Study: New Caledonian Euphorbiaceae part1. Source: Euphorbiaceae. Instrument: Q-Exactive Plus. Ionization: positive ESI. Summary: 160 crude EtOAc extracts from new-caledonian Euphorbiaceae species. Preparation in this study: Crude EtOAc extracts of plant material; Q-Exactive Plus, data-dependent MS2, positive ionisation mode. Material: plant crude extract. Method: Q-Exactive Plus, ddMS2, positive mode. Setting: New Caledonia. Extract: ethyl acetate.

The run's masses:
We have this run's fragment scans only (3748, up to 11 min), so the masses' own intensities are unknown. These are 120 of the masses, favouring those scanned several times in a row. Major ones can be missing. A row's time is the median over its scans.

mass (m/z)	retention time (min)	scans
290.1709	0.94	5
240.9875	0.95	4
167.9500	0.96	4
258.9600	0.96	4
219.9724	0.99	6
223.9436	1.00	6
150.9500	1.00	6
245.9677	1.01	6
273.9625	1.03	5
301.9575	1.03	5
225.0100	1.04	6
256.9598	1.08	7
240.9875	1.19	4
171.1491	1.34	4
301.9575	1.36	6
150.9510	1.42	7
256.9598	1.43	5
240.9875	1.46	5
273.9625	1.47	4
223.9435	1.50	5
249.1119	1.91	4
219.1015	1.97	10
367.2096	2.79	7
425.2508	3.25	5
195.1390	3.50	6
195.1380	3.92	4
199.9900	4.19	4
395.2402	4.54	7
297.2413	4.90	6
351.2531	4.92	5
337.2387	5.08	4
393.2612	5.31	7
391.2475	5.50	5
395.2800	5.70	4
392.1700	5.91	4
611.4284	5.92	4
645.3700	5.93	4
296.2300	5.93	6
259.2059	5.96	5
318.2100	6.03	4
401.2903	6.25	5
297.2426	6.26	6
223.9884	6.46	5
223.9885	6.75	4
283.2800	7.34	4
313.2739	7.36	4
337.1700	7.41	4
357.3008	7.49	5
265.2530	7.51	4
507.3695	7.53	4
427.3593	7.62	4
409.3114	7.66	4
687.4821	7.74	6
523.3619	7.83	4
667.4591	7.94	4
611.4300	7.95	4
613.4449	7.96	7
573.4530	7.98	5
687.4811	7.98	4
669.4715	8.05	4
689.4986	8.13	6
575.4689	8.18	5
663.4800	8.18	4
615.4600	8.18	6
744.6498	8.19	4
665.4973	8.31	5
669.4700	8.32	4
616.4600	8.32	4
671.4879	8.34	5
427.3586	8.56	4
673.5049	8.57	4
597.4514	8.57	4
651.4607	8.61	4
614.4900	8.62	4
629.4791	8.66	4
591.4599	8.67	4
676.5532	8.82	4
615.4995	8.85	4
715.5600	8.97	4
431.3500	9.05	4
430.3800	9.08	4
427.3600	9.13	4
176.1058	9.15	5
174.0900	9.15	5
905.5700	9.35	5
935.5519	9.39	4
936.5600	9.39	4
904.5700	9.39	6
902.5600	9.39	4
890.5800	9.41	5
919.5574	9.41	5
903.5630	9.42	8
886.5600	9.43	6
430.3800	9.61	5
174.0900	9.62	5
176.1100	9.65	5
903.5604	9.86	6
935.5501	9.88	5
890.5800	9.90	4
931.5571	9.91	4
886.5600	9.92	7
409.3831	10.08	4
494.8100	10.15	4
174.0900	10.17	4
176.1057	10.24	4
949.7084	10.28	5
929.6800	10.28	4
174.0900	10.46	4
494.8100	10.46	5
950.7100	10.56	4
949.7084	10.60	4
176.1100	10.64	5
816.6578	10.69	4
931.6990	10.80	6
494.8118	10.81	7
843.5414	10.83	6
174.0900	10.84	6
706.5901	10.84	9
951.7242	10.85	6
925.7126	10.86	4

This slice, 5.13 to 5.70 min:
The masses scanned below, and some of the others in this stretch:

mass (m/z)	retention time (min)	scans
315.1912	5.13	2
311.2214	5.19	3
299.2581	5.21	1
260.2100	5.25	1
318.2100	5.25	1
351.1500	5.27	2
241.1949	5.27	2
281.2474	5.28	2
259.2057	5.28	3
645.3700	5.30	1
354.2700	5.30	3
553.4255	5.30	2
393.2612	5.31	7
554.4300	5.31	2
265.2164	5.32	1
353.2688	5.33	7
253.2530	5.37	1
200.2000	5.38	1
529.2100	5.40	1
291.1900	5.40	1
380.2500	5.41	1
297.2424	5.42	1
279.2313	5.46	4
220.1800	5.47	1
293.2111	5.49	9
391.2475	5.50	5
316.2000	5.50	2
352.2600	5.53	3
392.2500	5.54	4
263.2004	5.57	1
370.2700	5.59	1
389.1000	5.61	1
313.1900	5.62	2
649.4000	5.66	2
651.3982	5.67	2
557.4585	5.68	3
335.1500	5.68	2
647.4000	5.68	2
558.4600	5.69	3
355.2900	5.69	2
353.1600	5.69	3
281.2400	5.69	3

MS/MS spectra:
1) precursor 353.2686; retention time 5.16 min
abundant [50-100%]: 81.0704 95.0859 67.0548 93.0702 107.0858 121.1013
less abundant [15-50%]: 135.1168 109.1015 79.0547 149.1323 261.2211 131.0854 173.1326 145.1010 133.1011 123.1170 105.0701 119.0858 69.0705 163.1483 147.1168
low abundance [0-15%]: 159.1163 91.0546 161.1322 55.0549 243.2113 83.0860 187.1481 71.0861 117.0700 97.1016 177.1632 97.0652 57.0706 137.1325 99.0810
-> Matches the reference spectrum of MG 18:3: C21H36O4, ion [M+H]+.
Annotated peaks:
261.2211 C18H29O+
243.2113 C18H27+
187.1481 C14H19+
177.1632 C13H21+
173.1326 C13H17+
163.1483 C12H19+
161.1322 C12H17+
159.1163 C12H15+
149.1323 C11H17+
147.1168 C11H15+
145.1010 C11H13+
137.1325 C10H17+
131.0854 C10H11+
123.1170 C9H15+
119.0858 C9H11+
117.0700 C9H9+
109.1015 C8H13+
107.0858 C8H11+
105.0701 C8H9+
99.0810 C6H11O+
97.1016 C7H13+
95.0859 C7H11+
93.0702 C7H9+
91.0546 C7H7+
83.0860 C6H11+
81.0704 C6H9+
79.0547 C6H7+
69.0705 C5H9+
67.0548 C5H7+
57.0706 C4H9+
55.0549 C4H7+

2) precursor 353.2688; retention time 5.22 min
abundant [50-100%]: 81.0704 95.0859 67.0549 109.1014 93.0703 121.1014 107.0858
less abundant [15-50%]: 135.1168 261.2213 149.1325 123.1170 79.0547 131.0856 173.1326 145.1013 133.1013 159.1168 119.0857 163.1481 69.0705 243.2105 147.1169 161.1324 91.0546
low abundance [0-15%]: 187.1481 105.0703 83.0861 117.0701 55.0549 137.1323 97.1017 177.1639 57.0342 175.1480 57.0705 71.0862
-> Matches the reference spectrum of MG 18:3: C21H36O4, ion [M+H]+.
Annotated peaks:
261.2213 C18H29O+
243.2105 C18H27+
187.1481 C14H19+
177.1639 C13H21+
175.1480 C13H19+
173.1326 C13H17+
163.1481 C12H19+
161.1324 C12H17+
159.1168 C12H15+
149.1325 C11H17+
147.1169 C11H15+
145.1013 C11H13+
137.1323 C10H17+
131.0856 C10H11+
123.1170 C9H15+
119.0857 C9H11+
117.0701 C9H9+
109.1014 C8H13+
107.0858 C8H11+
105.0703 C8H9+
97.1017 C7H13+
95.0859 C7H11+
93.0703 C7H9+
91.0546 C7H7+
83.0861 C6H11+
81.0704 C6H9+
79.0547 C6H7+
69.0705 C5H9+
67.0549 C5H7+
57.0705 C4H9+
57.0342 C3H5O+
55.0549 C4H7+

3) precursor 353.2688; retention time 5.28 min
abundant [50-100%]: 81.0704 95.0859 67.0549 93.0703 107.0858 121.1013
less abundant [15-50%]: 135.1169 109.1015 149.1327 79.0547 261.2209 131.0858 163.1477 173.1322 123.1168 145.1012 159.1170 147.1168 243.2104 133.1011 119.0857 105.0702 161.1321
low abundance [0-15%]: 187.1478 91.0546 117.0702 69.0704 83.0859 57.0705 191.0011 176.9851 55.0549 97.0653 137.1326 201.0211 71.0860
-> C21H36O4, seen as [M+H]+: MG 18:3.
Annotated peaks:
261.2209 C18H29O+
243.2104 C18H27+
187.1478 C14H19+
173.1322 C13H17+
163.1477 C12H19+
161.1321 C12H17+
159.1170 C12H15+
149.1327 C11H17+
147.1168 C11H15+
145.1012 C11H13+
137.1326 C10H17+
131.0858 C10H11+
123.1168 C9H15+
119.0857 C9H11+
117.0702 C9H9+
109.1015 C8H13+
107.0858 C8H11+
105.0702 C8H9+
95.0859 C7H11+
93.0703 C7H9+
91.0546 C7H7+
83.0859 C6H11+
81.0704 C6H9+
79.0547 C6H7+
69.0704 C5H9+
67.0549 C5H7+
57.0705 C4H9+
55.0549 C4H7+

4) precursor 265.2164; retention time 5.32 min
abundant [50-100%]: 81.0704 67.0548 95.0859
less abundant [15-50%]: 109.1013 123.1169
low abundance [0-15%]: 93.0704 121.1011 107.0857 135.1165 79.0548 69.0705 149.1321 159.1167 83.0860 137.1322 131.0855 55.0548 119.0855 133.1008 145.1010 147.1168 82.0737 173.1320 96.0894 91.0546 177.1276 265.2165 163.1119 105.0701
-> [M+H-H2O]+ of FA 17:2;O, C17H30O3; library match, given at the level the spectrum supports.
Annotated peaks:
265.2165 precursor
177.1276 C12H17O+
163.1119 C11H15O+
149.1321 C11H17+
147.1168 C11H15+
145.1010 C11H13+
137.1322 C10H17+
131.0855 C10H11+
123.1169 C9H15+
119.0855 C9H11+
109.1013 C8H13+
107.0857 C8H11+
105.0701 C8H9+
95.0859 C7H11+
93.0704 C7H9+
91.0546 C7H7+
83.0860 C6H11+
81.0704 C6H9+
79.0548 C6H7+
69.0705 C5H9+
67.0548 C5H7+
55.0548 C4H7+

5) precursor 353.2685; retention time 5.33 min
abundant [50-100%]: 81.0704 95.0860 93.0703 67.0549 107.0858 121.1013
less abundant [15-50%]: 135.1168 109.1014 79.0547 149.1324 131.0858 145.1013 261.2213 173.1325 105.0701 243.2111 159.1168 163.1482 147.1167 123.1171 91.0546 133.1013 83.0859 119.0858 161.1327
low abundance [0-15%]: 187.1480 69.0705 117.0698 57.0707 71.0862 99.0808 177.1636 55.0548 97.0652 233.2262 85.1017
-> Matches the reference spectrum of MG 18:3: C21H36O4, ion [M+H]+. The chain is known only by its carbons and double bonds.
Annotated peaks:
261.2213 C18H29O+
243.2111 C18H27+
233.2262 C17H29+
187.1480 C14H19+
177.1636 C13H21+
173.1325 C13H17+
163.1482 C12H19+
161.1327 C12H17+
159.1168 C12H15+
149.1324 C11H17+
147.1167 C11H15+
145.1013 C11H13+
131.0858 C10H11+
123.1171 C9H15+
119.0858 C9H11+
117.0698 C9H9+
109.1014 C8H13+
107.0858 C8H11+
105.0701 C8H9+
99.0808 C6H11O+
95.0860 C7H11+
93.0703 C7H9+
91.0546 C7H7+
83.0859 C6H11+
81.0704 C6H9+
79.0547 C6H7+
69.0705 C5H9+
67.0549 C5H7+
57.0707 C4H9+
55.0548 C4H7+

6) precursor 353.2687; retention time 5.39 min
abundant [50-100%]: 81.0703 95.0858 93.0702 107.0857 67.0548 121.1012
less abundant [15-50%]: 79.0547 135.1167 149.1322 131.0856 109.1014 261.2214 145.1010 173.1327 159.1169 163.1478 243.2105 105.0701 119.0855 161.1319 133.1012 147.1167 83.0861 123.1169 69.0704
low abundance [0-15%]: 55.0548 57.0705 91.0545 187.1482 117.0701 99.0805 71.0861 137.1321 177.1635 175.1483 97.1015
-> Lipid MG 18:3 (C21H36O4, [M+H]+), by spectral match.
Annotated peaks:
261.2214 C18H29O+
243.2105 C18H27+
187.1482 C14H19+
177.1635 C13H21+
175.1483 C13H19+
173.1327 C13H17+
163.1478 C12H19+
161.1319 C12H17+
159.1169 C12H15+
149.1322 C11H17+
147.1167 C11H15+
145.1010 C11H13+
137.1321 C10H17+
131.0856 C10H11+
123.1169 C9H15+
119.0855 C9H11+
117.0701 C9H9+
109.1014 C8H13+
107.0857 C8H11+
105.0701 C8H9+
99.0805 C6H11O+
97.1015 C7H13+
95.0858 C7H11+
93.0702 C7H9+
91.0545 C7H7+
83.0861 C6H11+
81.0703 C6H9+
79.0547 C6H7+
69.0704 C5H9+
67.0548 C5H7+
57.0705 C4H9+
55.0548 C4H7+

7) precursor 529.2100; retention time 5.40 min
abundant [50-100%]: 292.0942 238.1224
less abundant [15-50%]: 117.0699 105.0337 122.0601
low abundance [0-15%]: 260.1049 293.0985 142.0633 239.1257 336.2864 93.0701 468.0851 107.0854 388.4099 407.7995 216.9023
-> Level 3: C32H30N2O4 | [M+Na]+ | Asperphenamate or isomer | O=C(NC(COC(=O)C(Cc1ccccc1)NC(=O)c1ccccc1)Cc1ccccc1)c1ccccc1.
Annotated peaks:
292.0942 C16H15NNaO3+
260.1049 C16H15NNaO+
238.1224 C16H16NO+
122.0601 C7H8NO+
117.0699 C9H9+
105.0337 C7H5O+

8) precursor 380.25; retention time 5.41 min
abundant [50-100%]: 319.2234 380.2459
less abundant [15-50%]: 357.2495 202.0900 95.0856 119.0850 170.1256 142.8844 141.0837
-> Best ion formula, uncertain: C20H36NaO5+. What was isolated is the M+1 isotope of that ion.

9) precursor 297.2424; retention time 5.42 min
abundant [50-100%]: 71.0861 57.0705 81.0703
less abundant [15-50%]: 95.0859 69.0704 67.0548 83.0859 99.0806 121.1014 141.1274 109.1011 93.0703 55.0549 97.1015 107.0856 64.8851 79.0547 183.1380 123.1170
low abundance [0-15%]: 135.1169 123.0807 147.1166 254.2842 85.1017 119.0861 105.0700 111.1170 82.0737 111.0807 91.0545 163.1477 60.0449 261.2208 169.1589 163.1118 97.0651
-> [M+H]+ of C18H32O3. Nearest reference: FA 18:2;O; the fit is partial. Only the carbons, unsaturation and extra oxygens of the chain are known.
Annotated peaks:
163.1118 C11H15O+
147.1166 C11H15+
141.1274 C9H17O+
123.1170 C9H15+
119.0861 C9H11+
111.0807 C7H11O+
109.1011 C8H13+
107.0856 C8H11+
105.0700 C8H9+
99.0806 C6H11O+
97.1015 C7H13+
97.0651 C6H9O+
95.0859 C7H11+
93.0703 C7H9+
91.0545 C7H7+
83.0859 C6H11+
81.0703 C6H9+
79.0547 C6H7+
71.0861 C5H11+
69.0704 C5H9+
67.0548 C5H7+
57.0705 C4H9+
55.0549 C4H7+

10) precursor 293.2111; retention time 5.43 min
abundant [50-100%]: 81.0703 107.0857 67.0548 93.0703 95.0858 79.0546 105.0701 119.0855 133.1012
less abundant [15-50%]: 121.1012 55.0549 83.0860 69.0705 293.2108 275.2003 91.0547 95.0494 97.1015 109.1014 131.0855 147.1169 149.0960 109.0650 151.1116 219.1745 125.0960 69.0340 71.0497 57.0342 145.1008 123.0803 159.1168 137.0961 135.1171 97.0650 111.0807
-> [M+H-H2O]+ of FA 18:3;O2, C18H30O4; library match, given at the level the spectrum supports.
Annotated peaks:
293.2108 precursor
275.2003 C18H27O2+
159.1168 C12H15+
151.1116 C10H15O+
149.0960 C10H13O+
147.1169 C11H15+
145.1008 C11H13+
137.0961 C9H13O+
131.0855 C10H11+
125.0960 C8H13O+
123.0803 C8H11O+
119.0855 C9H11+
111.0807 C7H11O+
109.1014 C8H13+
109.0650 C7H9O+
107.0857 C8H11+
105.0701 C8H9+
97.1015 C7H13+
97.0650 C6H9O+
95.0858 C7H11+
95.0494 C6H7O+
93.0703 C7H9+
91.0547 C7H7+
83.0860 C6H11+
81.0703 C6H9+
79.0546 C6H7+
71.0497 C4H7O+
69.0705 C5H9+
69.0340 C4H5O+
67.0548 C5H7+
57.0342 C3H5O+
55.0549 C4H7+

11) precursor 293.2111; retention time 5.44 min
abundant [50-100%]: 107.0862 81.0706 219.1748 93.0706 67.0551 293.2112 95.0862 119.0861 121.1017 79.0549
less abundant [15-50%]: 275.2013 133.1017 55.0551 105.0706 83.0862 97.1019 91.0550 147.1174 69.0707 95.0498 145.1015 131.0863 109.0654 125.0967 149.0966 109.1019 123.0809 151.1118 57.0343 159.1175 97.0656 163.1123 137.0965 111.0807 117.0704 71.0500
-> FA 18:3;O2, C18H30O4, [M+H-H2O]+ (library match).
Annotated peaks:
293.2112 precursor
275.2013 C18H27O2+
163.1123 C11H15O+
159.1175 C12H15+
151.1118 C10H15O+
149.0966 C10H13O+
147.1174 C11H15+
145.1015 C11H13+
137.0965 C9H13O+
131.0863 C10H11+
125.0967 C8H13O+
123.0809 C8H11O+
119.0861 C9H11+
117.0704 C9H9+
111.0807 C7H11O+
109.1019 C8H13+
109.0654 C7H9O+
107.0862 C8H11+
105.0706 C8H9+
97.1019 C7H13+
97.0656 C6H9O+
95.0862 C7H11+
95.0498 C6H7O+
93.0706 C7H9+
91.0550 C7H7+
83.0862 C6H11+
81.0706 C6H9+
79.0549 C6H7+
71.0500 C4H7O+
69.0707 C5H9+
67.0551 C5H7+
57.0343 C3H5O+
55.0551 C4H7+

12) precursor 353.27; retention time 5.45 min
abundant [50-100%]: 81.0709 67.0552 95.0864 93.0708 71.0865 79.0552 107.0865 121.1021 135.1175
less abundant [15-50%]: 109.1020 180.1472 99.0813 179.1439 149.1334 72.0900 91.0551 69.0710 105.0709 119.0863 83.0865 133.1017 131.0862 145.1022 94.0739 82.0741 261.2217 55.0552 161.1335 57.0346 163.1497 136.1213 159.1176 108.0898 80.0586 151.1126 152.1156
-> C21H36O4, [M+H]+: MG 18:3 or an isomer (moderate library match).
Annotated peaks:
261.2217 C18H29O+
161.1335 C12H17+
159.1176 C12H15+
149.1334 C11H17+
145.1022 C11H13+
131.0862 C10H11+
119.0863 C9H11+
109.1020 C8H13+
107.0865 C8H11+
105.0709 C8H9+
99.0813 C6H11O+
95.0864 C7H11+
93.0708 C7H9+
91.0551 C7H7+
83.0865 C6H11+
81.0709 C6H9+
79.0552 C6H7+
69.0710 C5H9+
67.0552 C5H7+
57.0346 C3H5O+
55.0552 C4H7+

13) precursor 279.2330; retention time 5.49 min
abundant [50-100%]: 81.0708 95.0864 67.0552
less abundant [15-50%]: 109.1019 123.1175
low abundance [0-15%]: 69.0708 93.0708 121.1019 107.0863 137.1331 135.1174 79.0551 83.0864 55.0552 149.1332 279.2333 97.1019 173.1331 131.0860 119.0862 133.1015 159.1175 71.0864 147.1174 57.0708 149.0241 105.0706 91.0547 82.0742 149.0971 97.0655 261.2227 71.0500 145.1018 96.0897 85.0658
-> Lipid FA 18:2;O (C18H32O3, [M+H-H2O]+), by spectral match. Only the carbons, unsaturation and extra oxygens of the chain are known.
Annotated peaks:
279.2333 precursor
261.2227 C18H29O+
149.1332 C11H17+
149.0971 C10H13O+
147.1174 C11H15+
145.1018 C11H13+
137.1331 C10H17+
131.0860 C10H11+
123.1175 C9H15+
119.0862 C9H11+
109.1019 C8H13+
107.0863 C8H11+
105.0706 C8H9+
97.1019 C7H13+
97.0655 C6H9O+
95.0864 C7H11+
93.0708 C7H9+
91.0547 C7H7+
85.0658 C5H9O+
83.0864 C6H11+
81.0708 C6H9+
79.0551 C6H7+
71.0864 C5H11+
71.0500 C4H7O+
69.0708 C5H9+
67.0552 C5H7+
57.0708 C4H9+
55.0552 C4H7+

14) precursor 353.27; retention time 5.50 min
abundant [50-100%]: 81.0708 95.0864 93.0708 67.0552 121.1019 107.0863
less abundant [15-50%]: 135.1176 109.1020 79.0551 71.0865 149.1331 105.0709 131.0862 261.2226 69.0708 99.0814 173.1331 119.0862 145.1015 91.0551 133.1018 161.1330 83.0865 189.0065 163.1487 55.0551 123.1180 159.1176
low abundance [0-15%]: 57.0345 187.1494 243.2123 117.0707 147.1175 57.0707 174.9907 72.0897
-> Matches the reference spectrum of MG 18:3: C21H36O4, ion [M+H]+. The chain is known only by its carbons and double bonds.
Annotated peaks:
261.2226 C18H29O+
243.2123 C18H27+
187.1494 C14H19+
173.1331 C13H17+
163.1487 C12H19+
161.1330 C12H17+
159.1176 C12H15+
149.1331 C11H17+
147.1175 C11H15+
145.1015 C11H13+
131.0862 C10H11+
123.1180 C9H15+
119.0862 C9H11+
117.0707 C9H9+
109.1020 C8H13+
107.0863 C8H11+
105.0709 C8H9+
99.0814 C6H11O+
95.0864 C7H11+
93.0708 C7H9+
91.0551 C7H7+
83.0865 C6H11+
81.0708 C6H9+
79.0551 C6H7+
69.0708 C5H9+
67.0552 C5H7+
57.0707 C4H9+
57.0345 C3H5O+
55.0551 C4H7+

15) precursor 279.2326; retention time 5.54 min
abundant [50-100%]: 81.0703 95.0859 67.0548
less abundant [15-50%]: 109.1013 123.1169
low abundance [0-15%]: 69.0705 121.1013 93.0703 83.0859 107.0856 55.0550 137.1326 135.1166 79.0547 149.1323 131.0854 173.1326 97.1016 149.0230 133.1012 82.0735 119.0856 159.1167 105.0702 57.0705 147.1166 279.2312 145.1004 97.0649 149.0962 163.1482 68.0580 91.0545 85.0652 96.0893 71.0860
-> C18H32O3, seen as [M+H-H2O]+: FA 18:2;O.
Annotated peaks:
279.2312 precursor
163.1482 C12H19+
149.1323 C11H17+
149.0962 C10H13O+
147.1166 C11H15+
137.1326 C10H17+
131.0854 C10H11+
123.1169 C9H15+
119.0856 C9H11+
109.1013 C8H13+
107.0856 C8H11+
105.0702 C8H9+
97.1016 C7H13+
97.0649 C6H9O+
95.0859 C7H11+
93.0703 C7H9+
91.0545 C7H7+
85.0652 C5H9O+
83.0859 C6H11+
81.0703 C6H9+
79.0547 C6H7+
71.0860 C5H11+
69.0705 C5H9+
67.0548 C5H7+
57.0705 C4H9+
55.0550 C4H7+

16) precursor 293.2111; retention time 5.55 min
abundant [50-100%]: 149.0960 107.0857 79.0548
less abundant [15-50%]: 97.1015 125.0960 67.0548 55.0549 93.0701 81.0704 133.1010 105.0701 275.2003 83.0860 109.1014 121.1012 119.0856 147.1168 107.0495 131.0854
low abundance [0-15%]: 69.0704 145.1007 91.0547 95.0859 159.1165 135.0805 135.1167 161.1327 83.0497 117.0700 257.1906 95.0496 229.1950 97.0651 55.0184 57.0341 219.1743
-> C18H30O4, seen as [M+H-H2O]+: FA 18:3;O2.
Annotated peaks:
275.2003 C18H27O2+
257.1906 C18H25O+
229.1950 C17H25+
161.1327 C12H17+
159.1165 C12H15+
149.0960 C10H13O+
147.1168 C11H15+
145.1007 C11H13+
135.0805 C9H11O+
131.0854 C10H11+
125.0960 C8H13O+
119.0856 C9H11+
117.0700 C9H9+
109.1014 C8H13+
107.0857 C8H11+
107.0495 C7H7O+
105.0701 C8H9+
97.1015 C7H13+
97.0651 C6H9O+
95.0859 C7H11+
95.0496 C6H7O+
93.0701 C7H9+
91.0547 C7H7+
83.0860 C6H11+
83.0497 C5H7O+
81.0704 C6H9+
79.0548 C6H7+
69.0704 C5H9+
67.0548 C5H7+
55.0549 C4H7+
55.0184 C3H3O+

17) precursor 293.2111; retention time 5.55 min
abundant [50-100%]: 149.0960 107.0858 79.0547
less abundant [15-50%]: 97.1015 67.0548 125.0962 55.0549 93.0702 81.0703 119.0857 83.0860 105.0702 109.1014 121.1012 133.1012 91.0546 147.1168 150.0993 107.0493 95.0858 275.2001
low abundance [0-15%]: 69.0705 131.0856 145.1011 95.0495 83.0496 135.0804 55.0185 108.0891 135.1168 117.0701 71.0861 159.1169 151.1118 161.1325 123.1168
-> [M+H-H2O]+ of FA 18:3;O2, C18H30O4; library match, given at the level the spectrum supports.
Annotated peaks:
275.2001 C18H27O2+
161.1325 C12H17+
159.1169 C12H15+
151.1118 C10H15O+
149.0960 C10H13O+
147.1168 C11H15+
145.1011 C11H13+
135.0804 C9H11O+
131.0856 C10H11+
125.0962 C8H13O+
123.1168 C9H15+
119.0857 C9H11+
117.0701 C9H9+
109.1014 C8H13+
107.0858 C8H11+
107.0493 C7H7O+
105.0702 C8H9+
97.1015 C7H13+
95.0858 C7H11+
95.0495 C6H7O+
93.0702 C7H9+
91.0546 C7H7+
83.0860 C6H11+
83.0496 C5H7O+
81.0703 C6H9+
79.0547 C6H7+
71.0861 C5H11+
69.0705 C5H9+
67.0548 C5H7+
55.0549 C4H7+
55.0185 C3H3O+

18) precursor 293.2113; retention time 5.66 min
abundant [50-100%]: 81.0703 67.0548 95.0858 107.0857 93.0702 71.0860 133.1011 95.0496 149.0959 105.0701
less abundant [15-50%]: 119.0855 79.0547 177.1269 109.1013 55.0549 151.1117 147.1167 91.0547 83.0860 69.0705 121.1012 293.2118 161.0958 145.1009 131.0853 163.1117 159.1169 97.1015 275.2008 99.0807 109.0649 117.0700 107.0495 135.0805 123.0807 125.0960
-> FA 18:3;O2, C18H30O4, [M+H-H2O]+ (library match).
Annotated peaks:
293.2118 precursor
275.2008 C18H27O2+
177.1269 C12H17O+
163.1117 C11H15O+
159.1169 C12H15+
151.1117 C10H15O+
149.0959 C10H13O+
147.1167 C11H15+
145.1009 C11H13+
135.0805 C9H11O+
131.0853 C10H11+
125.0960 C8H13O+
123.0807 C8H11O+
119.0855 C9H11+
117.0700 C9H9+
109.1013 C8H13+
109.0649 C7H9O+
107.0857 C8H11+
107.0495 C7H7O+
105.0701 C8H9+
97.1015 C7H13+
95.0858 C7H11+
95.0496 C6H7O+
93.0702 C7H9+
91.0547 C7H7+
83.0860 C6H11+
81.0703 C6H9+
79.0547 C6H7+
69.0705 C5H9+
67.0548 C5H7+
55.0549 C4H7+

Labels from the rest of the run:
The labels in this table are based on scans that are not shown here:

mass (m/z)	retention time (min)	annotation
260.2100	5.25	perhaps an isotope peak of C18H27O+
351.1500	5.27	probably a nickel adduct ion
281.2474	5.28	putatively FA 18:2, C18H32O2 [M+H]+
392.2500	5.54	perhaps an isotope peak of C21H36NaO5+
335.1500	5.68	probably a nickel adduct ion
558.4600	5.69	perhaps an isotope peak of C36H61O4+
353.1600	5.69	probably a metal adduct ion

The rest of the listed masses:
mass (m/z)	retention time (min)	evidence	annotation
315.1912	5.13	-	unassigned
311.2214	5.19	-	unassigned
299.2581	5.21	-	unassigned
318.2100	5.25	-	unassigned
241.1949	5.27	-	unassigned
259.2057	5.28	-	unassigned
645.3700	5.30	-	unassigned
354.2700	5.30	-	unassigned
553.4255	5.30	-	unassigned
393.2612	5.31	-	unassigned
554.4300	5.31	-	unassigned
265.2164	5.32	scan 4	putatively FA 17:2;O, C17H30O3 [M+H-H2O]+
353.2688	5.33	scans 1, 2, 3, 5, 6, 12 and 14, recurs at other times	putatively MG 18:3, C21H36O4 [M+H]+ (perhaps background, or a peak's tail)
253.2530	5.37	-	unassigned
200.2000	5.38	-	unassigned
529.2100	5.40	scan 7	tentatively Asperphenamate or an isomer, C32H30N2O4 [M+Na]+
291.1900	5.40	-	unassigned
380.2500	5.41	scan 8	perhaps an isotope peak of C20H36NaO5+
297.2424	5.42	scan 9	tentatively FA 18:2;O or an isomer, C18H32O3 [M+H]+
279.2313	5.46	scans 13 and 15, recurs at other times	putatively FA 18:2;O, C18H32O3 [M+H-H2O]+ (perhaps background, or a peak's tail)
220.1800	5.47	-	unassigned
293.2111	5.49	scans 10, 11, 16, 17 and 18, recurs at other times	putatively FA 18:3;O2, C18H30O4 [M+H-H2O]+ (perhaps background, or a peak's tail)
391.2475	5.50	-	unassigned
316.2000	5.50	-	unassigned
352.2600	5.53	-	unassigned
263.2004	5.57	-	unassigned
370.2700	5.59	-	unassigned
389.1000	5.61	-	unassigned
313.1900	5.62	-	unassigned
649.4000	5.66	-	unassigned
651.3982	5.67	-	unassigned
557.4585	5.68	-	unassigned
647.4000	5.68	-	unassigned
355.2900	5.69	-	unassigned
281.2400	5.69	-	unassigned